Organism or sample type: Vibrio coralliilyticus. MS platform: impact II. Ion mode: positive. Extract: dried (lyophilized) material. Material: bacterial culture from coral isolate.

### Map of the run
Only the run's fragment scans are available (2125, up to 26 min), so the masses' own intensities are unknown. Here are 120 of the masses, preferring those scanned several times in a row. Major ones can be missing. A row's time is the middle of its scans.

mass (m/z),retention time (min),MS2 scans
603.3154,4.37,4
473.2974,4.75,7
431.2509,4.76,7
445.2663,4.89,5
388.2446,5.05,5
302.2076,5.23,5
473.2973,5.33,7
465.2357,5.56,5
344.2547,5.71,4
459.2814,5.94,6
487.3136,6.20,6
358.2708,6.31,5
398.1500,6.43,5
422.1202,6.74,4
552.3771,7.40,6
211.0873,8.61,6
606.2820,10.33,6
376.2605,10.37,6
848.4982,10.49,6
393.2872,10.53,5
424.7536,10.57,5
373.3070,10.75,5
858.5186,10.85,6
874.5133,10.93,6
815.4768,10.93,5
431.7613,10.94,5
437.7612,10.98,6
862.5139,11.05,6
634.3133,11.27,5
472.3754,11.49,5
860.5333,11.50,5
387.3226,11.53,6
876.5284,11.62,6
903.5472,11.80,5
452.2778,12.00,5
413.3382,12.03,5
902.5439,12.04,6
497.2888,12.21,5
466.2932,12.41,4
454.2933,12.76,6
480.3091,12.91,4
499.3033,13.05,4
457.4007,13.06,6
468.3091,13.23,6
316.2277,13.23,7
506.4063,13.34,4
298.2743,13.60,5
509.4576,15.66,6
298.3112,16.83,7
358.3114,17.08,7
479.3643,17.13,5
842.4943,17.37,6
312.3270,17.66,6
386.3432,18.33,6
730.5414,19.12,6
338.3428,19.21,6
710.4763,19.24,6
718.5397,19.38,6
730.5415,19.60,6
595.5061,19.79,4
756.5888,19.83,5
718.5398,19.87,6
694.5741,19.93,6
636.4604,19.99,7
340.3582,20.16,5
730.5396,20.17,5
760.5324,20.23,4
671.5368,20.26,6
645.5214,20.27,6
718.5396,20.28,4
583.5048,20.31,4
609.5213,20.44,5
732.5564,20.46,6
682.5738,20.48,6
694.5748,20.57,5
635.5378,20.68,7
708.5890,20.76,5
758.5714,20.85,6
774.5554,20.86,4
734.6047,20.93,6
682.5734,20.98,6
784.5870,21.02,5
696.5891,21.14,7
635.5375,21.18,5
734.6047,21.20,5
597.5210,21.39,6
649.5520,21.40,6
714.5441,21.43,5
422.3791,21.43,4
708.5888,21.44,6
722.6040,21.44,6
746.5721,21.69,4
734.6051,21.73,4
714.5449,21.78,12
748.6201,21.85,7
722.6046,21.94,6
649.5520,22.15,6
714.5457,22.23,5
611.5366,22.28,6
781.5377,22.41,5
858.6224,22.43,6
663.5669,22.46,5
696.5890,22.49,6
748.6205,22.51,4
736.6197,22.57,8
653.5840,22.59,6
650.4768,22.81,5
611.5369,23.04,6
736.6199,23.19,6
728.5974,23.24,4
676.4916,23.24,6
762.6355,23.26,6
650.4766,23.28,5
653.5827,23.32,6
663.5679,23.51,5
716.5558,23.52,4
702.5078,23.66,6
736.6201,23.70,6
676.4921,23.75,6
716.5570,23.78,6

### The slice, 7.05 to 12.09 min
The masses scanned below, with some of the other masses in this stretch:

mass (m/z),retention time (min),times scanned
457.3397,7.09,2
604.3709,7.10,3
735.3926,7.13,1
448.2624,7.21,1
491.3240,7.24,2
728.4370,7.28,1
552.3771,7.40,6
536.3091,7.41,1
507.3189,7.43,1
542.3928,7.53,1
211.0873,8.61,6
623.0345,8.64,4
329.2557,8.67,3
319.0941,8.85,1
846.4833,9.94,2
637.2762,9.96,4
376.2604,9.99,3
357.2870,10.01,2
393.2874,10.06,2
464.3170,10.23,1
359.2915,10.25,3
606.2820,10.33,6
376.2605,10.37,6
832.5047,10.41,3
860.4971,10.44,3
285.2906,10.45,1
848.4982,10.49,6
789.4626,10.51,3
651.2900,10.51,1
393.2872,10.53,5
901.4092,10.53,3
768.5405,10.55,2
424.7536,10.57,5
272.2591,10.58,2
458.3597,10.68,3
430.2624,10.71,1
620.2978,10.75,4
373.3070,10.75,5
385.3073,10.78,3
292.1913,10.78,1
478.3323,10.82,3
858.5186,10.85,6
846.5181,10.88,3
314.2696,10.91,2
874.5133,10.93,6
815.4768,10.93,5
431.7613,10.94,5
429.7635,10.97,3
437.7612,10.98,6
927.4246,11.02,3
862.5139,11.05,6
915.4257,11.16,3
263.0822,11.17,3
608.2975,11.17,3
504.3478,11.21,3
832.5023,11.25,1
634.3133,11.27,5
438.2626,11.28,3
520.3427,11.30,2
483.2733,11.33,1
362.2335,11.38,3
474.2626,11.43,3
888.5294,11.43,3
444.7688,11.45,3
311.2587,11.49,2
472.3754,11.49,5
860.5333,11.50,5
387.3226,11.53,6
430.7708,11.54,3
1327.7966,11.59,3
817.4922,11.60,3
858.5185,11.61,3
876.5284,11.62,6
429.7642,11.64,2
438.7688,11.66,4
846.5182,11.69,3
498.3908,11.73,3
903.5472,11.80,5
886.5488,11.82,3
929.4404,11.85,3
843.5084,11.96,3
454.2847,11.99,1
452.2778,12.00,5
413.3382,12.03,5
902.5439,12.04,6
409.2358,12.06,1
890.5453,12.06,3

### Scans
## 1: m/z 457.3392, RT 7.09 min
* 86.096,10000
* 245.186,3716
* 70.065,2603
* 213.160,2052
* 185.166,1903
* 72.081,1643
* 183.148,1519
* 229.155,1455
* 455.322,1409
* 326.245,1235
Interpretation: Assigned ions: 245.186 C12H25N2O3+, 86.096 C5H12N+, 70.065 C4H8N+. C23H45N4O5+; most likely C23H44N4O5 as [M+H]+. No structure assigned. (p = 0.95)

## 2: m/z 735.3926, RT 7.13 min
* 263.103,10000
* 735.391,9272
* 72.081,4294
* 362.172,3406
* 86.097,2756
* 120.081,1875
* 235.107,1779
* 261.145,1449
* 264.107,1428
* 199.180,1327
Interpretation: By mass alone: 120.081 C8H10N+, 86.097 C5H12N+, 72.081 C4H10N+. Often a marker: 120.081 (phenylalanine immonium), 86.097 (leucine or isoleucine immonium); isomers are possible.

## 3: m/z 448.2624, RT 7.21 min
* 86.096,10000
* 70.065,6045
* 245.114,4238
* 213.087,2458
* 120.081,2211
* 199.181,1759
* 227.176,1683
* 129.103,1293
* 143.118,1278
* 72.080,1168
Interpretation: By mass alone: 143.118 C7H15N2O+, 120.081 C8H10N+, 86.096 C5H12N+, 72.080 C4H10N+, 70.065 C4H8N+. Often a marker: 120.081 (phenylalanine immonium), 86.096 (leucine or isoleucine immonium), 70.065 (proline immonium); isomers are possible.

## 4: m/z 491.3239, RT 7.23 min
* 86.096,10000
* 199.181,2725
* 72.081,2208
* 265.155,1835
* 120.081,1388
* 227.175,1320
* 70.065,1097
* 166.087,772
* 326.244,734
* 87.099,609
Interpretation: Assigned product ions: 265.155 C14H21N2O3+, 199.181 C11H23N2O+, 86.096 C5H12N+, 72.081 C4H10N+. C26H43N4O5+; most likely C26H42N4O5 as [M+H]+. No structure assigned. (p = 0.99). Likely class: Polypeptides.
Ranked candidates for C26H42N4O5 [M+H]+:
- CC(C)CC(N)C(=O)NC(CC(C)C)C(=O)NC(C(=O)NC(Cc1ccccc1)C(=O)O)C(C)C: 0.13
- CCC(C)C(NC(=O)C(N)CC(C)C)C(=O)NC(C(=O)NC(Cc1ccccc1)C(=O)O)C(C)C (in silico): 0.03
- not listed: 0.84

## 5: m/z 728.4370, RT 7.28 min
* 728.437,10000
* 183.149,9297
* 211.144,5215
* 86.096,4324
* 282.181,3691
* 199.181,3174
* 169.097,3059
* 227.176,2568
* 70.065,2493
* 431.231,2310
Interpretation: By mass alone: 169.097 C8H13N2O2+, 86.096 C5H12N+, 70.065 C4H8N+. Often a marker: 86.096 (leucine or isoleucine immonium), 70.065 (proline immonium); isomers are possible.

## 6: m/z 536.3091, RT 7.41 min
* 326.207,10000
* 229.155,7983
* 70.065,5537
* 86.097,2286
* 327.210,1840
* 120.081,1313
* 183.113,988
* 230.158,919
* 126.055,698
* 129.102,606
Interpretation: C26H42N5O7+; most likely C26H41N5O7 as [M+H]+. No structure assigned. (p = 0.98).
Ranked candidates for C26H41N5O7 [M+H]+:
- CC(C)CC(NC(=O)C1CCCN1C(=O)C1CCCN1C(=O)C(NC(=O)C1CCC(=O)N1)C(C)C)C(=O)O (in silico): 0.08
- CCC(C)C(NC(=O)C1CCCN1C(=O)C1CCCN1C(=O)C(NC(=O)C1CCC(=O)N1)C(C)C)C(=O)O (in silico): 0.05
- not listed: 0.87

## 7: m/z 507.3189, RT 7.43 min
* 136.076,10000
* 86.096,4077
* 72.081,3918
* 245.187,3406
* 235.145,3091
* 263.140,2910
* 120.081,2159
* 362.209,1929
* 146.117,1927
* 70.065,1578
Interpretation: By mass alone: 146.117 C7H16NO2+, 136.076 C8H10NO+, 120.081 C8H10N+, 86.096 C5H12N+, 72.081 C4H10N+. Often a marker: 136.076 (tyrosine immonium), 120.081 (phenylalanine immonium), 86.096 (leucine or isoleucine immonium); isomers are possible.

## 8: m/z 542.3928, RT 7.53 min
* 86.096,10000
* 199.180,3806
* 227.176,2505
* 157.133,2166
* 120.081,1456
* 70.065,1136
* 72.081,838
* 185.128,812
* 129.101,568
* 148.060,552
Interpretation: Fragment formulas: 227.176 C12H23N2O2+, 199.180 C11H23N2O+, 86.096 C5H12N+. C27H52N5O6+; most likely C27H51N5O6 as [M+H]+. No structure assigned. (p = 0.96)

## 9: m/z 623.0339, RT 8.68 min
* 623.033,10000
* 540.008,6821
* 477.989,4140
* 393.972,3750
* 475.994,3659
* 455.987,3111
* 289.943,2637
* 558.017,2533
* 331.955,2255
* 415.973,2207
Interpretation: No annotation.

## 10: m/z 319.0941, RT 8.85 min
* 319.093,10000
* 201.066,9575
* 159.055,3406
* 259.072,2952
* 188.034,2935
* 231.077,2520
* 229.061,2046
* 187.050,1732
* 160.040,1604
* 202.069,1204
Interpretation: Mass differences fit C2H4O2 to 259.072, C5H8O4 to 187.050. Assigned product ions: 201.066 C11H9N2O2+, 159.055 C9H7N2O+. Ion formula probably C15H15N2O6+. (p = 0.67)

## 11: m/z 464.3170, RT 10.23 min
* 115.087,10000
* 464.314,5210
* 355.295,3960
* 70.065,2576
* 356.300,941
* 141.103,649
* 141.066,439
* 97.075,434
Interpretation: By mass alone: 141.103 C7H13N2O+, 115.087 C5H11N2O+, 70.065 C4H8N+. Often a marker: 70.065 (proline immonium); isomers are possible.

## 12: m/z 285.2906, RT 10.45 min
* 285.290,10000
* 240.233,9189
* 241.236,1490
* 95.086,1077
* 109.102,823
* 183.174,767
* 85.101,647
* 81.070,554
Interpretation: Mass differences fit C2H7N to 240.233. Assigned product ions: 240.233 C15H30NO+, 183.174 C12H23O+, 109.102 C8H13+, 95.086 C7H11+. Likely N-[3-(Dimethylamino)propyl]dodecanamide, CCCCCCCCCCCC(=O)NCCCN(C)C or a close isomer (C17H36N2O, [M+H]+). (p = 0.89)

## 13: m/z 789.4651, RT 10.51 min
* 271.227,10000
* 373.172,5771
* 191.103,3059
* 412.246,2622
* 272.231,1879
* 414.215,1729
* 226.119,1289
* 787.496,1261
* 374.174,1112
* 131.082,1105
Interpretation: By mass alone: 131.082 C5H11N2O2+.

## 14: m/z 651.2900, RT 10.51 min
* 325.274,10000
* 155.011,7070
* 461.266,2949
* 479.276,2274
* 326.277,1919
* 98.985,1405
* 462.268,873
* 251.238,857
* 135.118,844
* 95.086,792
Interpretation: Fragments: 325.274 C20H37O3+, 155.011 C3H8O5P+. C26H53O14P2+; most likely C26H52O14P2 as [M+H]+. No structure assigned. (p = 0.83).
Ranked candidates for C26H52O14P2 [M+H]+:
- CCCCCCCC=CCCCCCCCC(=O)OCC(O)COP(=O)(O)OCC(O)COP(=O)(O)OCC(O)CO (in silico): 0.19
- not listed: 0.81

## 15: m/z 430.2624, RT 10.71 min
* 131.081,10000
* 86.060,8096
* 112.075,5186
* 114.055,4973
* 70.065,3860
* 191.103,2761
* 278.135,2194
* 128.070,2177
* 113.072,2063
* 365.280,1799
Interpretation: By mass alone: 131.081 C5H11N2O2+, 114.055 C5H8NO2+, 112.075 C6H10NO+, 86.060 C4H8NO+, 70.065 C4H8N+. Often a marker: 70.065 (proline immonium); isomers are possible.

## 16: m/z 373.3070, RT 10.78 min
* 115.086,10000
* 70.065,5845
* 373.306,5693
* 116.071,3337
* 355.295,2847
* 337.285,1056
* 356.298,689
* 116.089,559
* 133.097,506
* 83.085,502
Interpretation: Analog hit: 3-hydroxyhexadecanoyl ornithine | CCCCCCCCCCCCCC(O)CC(=O)NC(CCCN)C(=O)O | [M+H]+ | delta -14.0157 | -CH2. Formula C20H40N2O4, [M+H]+. The link is tentative.

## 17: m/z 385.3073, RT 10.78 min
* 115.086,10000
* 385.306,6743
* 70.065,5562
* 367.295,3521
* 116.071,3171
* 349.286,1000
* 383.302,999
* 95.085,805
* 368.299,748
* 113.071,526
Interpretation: Fragments: 367.295 C21H39N2O3+, 116.071 C5H10NO2+, 115.086 C5H11N2O+, 70.065 C4H8N+. Level 3: related to FA 16:1 amide of ornithine, with +O (+15.9949 Da). Likely C21H40N2O4, observed as [M+H]+. Likely change: an extra oxygen (hydroxylated or oxidized form). The link is tentative.

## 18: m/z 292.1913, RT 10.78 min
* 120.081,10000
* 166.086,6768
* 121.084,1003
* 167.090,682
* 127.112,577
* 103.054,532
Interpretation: Likely Phe-C8:0, CCCCCCCC(=O)NC(Cc1ccccc1)C(=O)O or a close isomer (C17H25NO3, [M+H]+). (p = 0.81).
Ranked candidates for C17H25NO3 [M+H]+:
- Phe-C8:0, CCCCCCCC(=O)NC(Cc1ccccc1)C(=O)O: 0.36
- not listed: 0.64

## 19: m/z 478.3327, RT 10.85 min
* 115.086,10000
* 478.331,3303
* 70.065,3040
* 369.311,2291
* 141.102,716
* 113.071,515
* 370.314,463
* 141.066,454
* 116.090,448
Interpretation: By mass alone: 141.102 C7H13N2O+, 115.086 C5H11N2O+, 113.071 C5H9N2O+, 70.065 C4H8N+. Often a marker: 70.065 (proline immonium); isomers are possible.

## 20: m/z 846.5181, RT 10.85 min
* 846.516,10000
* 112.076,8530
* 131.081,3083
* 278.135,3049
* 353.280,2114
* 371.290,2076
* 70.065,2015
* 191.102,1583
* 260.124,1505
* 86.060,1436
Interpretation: Fragments: 353.280 C20H37N2O3+, 131.081 C5H11N2O2+, 112.076 C6H10NO+, 70.065 C4H8N+. Ion formula probably C39H72N7O13+. (p = 0.65)

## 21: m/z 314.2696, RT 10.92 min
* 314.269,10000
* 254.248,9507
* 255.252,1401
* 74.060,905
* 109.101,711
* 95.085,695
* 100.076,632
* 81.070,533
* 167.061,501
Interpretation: Composition C18H36NO3+; not identified further. (p = 0.98)

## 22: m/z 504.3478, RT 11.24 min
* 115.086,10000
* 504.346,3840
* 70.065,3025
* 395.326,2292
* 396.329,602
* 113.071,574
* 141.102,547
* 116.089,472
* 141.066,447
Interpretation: By mass alone: 141.102 C7H13N2O+, 115.086 C5H11N2O+, 113.071 C5H9N2O+, 70.065 C4H8N+. Often a marker: 70.065 (proline immonium); isomers are possible.

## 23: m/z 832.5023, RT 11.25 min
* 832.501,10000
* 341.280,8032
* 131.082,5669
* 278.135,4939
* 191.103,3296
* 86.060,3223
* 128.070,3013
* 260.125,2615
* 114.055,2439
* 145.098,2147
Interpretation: Likely CCCCCCCCCCCCCC(=O)NC(CCCN(O)C(C)=O)C(=O)NC(CCCN(O)C(C)=O)C(=O)NC(CO)C(=O)NC(CCCN(O)C(C)=O)C(=O)O or a close isomer (C38H69N7O13, [M+H]+). (p = 0.77) Likely class: Carboxylic acids and derivatives.

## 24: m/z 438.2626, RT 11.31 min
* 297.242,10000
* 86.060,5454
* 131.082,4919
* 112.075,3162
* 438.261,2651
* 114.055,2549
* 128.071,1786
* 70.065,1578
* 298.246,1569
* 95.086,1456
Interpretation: Assigned ions: 297.242 C18H33O3+, 112.075 C6H10NO+, 86.060 C4H8NO+. [M+H]+ of LPE 15:1, C20H40NO7P (rule-based lipid annotation). Double-bond position and branching are not determined.

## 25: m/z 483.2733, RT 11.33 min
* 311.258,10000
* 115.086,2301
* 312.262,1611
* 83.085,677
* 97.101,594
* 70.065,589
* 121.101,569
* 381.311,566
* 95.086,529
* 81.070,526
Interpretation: C22H44O9P+; most likely C22H43O9P as [M+H]+. No structure assigned. (p = 0.96) Likely class: Glycerophospholipids.

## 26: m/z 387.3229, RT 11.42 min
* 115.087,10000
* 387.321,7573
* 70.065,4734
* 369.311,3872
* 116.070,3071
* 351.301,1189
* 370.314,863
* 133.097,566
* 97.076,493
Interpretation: [M+H]+ of C21H42N2O4. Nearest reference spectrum 3-hydroxyhexadecanoyl ornithine, CCCCCCCCCCCCCC(O)CC(=O)NC(CCCN)C(=O)O; the fit is partial, so an isomer is as likely. Ambiguous: (3-hydroxypentadecanoyl)lysine fits too.

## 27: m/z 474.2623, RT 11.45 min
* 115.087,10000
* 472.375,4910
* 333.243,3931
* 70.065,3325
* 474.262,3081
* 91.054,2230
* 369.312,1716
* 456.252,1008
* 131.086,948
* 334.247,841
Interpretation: Fragment formulas: 333.243 C21H33O3+, 91.054 C7H7+, 70.065 C4H8N+. Lipid: LPE 18:4 (C23H40NO7P, [M+H]+). Double-bond position and branching are not determined.

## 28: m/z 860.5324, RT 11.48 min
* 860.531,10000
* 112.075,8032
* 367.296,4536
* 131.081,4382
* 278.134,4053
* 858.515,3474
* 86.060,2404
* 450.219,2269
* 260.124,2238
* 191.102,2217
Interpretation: By mass alone: 131.081 C5H11N2O2+, 112.075 C6H10NO+, 86.060 C4H8NO+.

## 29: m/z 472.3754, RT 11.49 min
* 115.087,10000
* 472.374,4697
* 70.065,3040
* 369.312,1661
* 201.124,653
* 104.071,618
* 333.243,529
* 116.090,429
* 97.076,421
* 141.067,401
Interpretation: C25H50N3O5+; most likely C25H49N3O5 as [M+H]+. No structure assigned. (p = 0.80).
Ranked candidates for C25H49N3O5 [M+H]+:
- CCCCCCCCCCCCCC(O)CC(=O)NC(CCCN)C(=O)NCCCC(=O)O (in silico): 0.15
- not listed: 0.85

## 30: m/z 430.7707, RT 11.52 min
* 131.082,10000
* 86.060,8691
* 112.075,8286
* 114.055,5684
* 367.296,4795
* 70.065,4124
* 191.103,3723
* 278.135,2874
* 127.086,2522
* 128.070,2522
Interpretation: By mass alone: 131.082 C5H11N2O2+, 114.055 C5H8NO2+, 112.075 C6H10NO+, 86.060 C4H8NO+, 70.065 C4H8N+. Often a marker: 70.065 (proline immonium); isomers are possible.

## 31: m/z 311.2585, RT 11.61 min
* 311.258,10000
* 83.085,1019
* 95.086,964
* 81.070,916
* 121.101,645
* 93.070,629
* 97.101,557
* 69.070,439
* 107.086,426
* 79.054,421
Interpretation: Composition C19H35O3+; not identified further. (p = 1.00) Likely class: Glycerolipids.

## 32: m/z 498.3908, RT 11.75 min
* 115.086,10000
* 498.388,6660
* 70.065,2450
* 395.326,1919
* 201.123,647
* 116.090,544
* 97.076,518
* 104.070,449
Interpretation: Level 4: C27H51N3O5 | [M+H]+.

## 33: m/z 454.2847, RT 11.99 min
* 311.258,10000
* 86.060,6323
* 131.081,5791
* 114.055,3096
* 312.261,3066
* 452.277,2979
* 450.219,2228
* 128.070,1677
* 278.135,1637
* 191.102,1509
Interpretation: By mass alone: 131.081 C5H11N2O2+, 128.070 C6H10NO2+, 114.055 C5H8NO2+, 86.060 C4H8NO+.

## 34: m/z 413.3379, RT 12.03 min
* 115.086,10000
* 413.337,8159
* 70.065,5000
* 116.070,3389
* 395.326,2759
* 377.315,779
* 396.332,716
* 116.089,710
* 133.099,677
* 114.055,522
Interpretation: Fragment formulas: 116.070 C5H10NO2+, 115.086 C5H11N2O+, 70.065 C4H8N+. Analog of FA 16:1 amide of ornithine; mass difference +44.0262, +C2H4O. So [M+H]+ of C23H44N2O4. The scaffold is a hypothesis.

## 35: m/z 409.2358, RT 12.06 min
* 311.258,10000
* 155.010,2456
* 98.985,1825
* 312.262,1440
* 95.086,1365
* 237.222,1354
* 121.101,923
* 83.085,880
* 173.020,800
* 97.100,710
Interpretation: Mass differences fit H3PO4 to 311.258. A weak lead: LPA 16:1, C19H37O7P, [M+H]+. (p = 0.56)

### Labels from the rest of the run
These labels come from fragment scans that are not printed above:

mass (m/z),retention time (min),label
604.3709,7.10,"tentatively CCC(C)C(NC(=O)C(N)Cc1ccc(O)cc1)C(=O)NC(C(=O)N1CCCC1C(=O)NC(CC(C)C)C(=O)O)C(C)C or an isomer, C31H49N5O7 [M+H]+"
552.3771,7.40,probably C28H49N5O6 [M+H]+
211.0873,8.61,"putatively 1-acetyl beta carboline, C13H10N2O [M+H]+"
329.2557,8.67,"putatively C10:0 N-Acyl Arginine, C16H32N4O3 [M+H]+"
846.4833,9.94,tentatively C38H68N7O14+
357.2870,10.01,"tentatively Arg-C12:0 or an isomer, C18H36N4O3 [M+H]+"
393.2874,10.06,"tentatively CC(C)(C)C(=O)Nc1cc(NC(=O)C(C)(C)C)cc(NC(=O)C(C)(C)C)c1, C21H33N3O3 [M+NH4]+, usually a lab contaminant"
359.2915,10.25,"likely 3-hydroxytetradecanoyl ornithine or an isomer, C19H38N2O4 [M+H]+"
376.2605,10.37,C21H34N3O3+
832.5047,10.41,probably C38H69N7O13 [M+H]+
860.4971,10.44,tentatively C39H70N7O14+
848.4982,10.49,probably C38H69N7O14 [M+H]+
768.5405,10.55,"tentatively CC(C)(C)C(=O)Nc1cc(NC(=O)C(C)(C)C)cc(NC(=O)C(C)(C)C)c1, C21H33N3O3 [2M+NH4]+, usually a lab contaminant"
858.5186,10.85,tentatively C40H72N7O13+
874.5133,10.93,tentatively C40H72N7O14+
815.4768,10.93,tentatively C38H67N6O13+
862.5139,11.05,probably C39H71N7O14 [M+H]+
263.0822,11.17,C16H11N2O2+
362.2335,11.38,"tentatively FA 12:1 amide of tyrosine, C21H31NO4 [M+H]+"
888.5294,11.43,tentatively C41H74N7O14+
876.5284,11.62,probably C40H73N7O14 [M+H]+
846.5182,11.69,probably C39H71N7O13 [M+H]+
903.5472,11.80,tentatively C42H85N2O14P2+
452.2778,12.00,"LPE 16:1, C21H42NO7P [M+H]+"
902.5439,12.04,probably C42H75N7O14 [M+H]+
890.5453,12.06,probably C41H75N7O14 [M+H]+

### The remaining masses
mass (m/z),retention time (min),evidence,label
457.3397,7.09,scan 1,probably C23H44N4O5 [M+H]+
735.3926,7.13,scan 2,unassigned
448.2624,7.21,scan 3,unassigned
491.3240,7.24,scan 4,probably C26H42N4O5 [M+H]+
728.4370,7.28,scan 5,unassigned
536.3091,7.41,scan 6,probably C26H41N5O7 [M+H]+
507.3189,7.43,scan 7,unassigned
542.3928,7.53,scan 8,probably C27H51N5O6 [M+H]+
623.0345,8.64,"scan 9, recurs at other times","unassigned (perhaps background, or a peak's tail)"
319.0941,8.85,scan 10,tentatively C15H15N2O6+
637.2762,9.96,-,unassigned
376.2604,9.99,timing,"probably [M+H]+ of the molecule that gives 393.2874 (C21H33N3O3), usually a lab contaminant"
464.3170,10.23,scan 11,unassigned
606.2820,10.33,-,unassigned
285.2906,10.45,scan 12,"likely N-[3-(Dimethylamino)propyl]dodecanamide or an isomer, C17H36N2O [M+H]+, usually a lab contaminant"
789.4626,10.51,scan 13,unassigned
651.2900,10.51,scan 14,probably C26H52O14P2 [M+H]+
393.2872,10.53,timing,"probably [M+NH4]+ of the molecule that gives 768.5405 (C21H33N3O3), usually a lab contaminant"
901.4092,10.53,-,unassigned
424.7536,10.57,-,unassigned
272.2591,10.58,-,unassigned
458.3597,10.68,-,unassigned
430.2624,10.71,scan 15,unassigned
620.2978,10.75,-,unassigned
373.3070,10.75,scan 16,probably C20H40N2O4 [M+H]+
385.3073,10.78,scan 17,probably C21H40N2O4 [M+H]+
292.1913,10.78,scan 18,"likely Phe-C8:0 or an isomer, C17H25NO3 [M+H]+"
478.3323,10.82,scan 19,unassigned
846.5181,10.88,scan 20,tentatively C39H72N7O13+
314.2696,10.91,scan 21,C18H36NO3+
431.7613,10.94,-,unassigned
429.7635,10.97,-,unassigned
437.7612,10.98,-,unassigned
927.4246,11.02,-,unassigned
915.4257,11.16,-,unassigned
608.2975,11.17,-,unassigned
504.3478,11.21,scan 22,unassigned
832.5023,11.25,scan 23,"likely CCCCCCCCCCCCCC(=O)NC(CCCN(O)C(C)=O)C(=O)NC(CCCN(O)C(C)=O)C(=O)NC(CO)C(=O)NC(CCCN(O)C(C)=O)C(=O)O or an isomer, C38H69N7O13 [M+H]+"
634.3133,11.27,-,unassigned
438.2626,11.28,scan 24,"LPE 15:1, C20H40NO7P [M+H]+"
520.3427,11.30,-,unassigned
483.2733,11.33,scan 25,probably C22H43O9P [M+H]+
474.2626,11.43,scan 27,"LPE 18:4, C23H40NO7P [M+H]+"
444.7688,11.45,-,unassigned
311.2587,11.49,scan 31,C19H35O3+
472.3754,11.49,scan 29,probably C25H49N3O5 [M+H]+
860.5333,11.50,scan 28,unassigned
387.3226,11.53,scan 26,"tentatively 3-hydroxyhexadecanoyl ornithine or an isomer, C21H42N2O4 [M+H]+"
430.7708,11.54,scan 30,unassigned
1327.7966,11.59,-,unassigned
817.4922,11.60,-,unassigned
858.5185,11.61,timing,probably [M+H-H2O]+ of the molecule that gives 876.5284 (C40H73N7O14)
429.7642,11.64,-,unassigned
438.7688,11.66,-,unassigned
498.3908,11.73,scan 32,probably C27H51N3O5 [M+H]+
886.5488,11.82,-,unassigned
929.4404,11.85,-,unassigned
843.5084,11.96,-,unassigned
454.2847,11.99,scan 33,unassigned
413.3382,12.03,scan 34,probably C23H44N2O4 [M+H]+
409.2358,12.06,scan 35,"tentatively LPA 16:1, C19H37O7P [M+H]+"

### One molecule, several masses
- At 10.06 min, 2 masses probably come from one molecule, tentatively CC(C)(C)C(=O)Nc1cc(NC(=O)C(C)(C)C)cc(NC(=O)C(C)(C)C)c1 (C21H33N3O3), usually a lab contaminant: 393.2874 [M+NH4]+ and 376.2604 [M+H]+.
- At 10.55 min, 2 masses probably come from one molecule, tentatively CC(C)(C)C(=O)Nc1cc(NC(=O)C(C)(C)C)cc(NC(=O)C(C)(C)C)c1 (C21H33N3O3), usually a lab contaminant: 768.5405 [2M+NH4]+ and 393.2872 [M+NH4]+.
- At 11.62 min, 2 masses probably come from one molecule, C40H73N7O14: 876.5284 [M+H]+ and 858.5185 [M+H-H2O]+.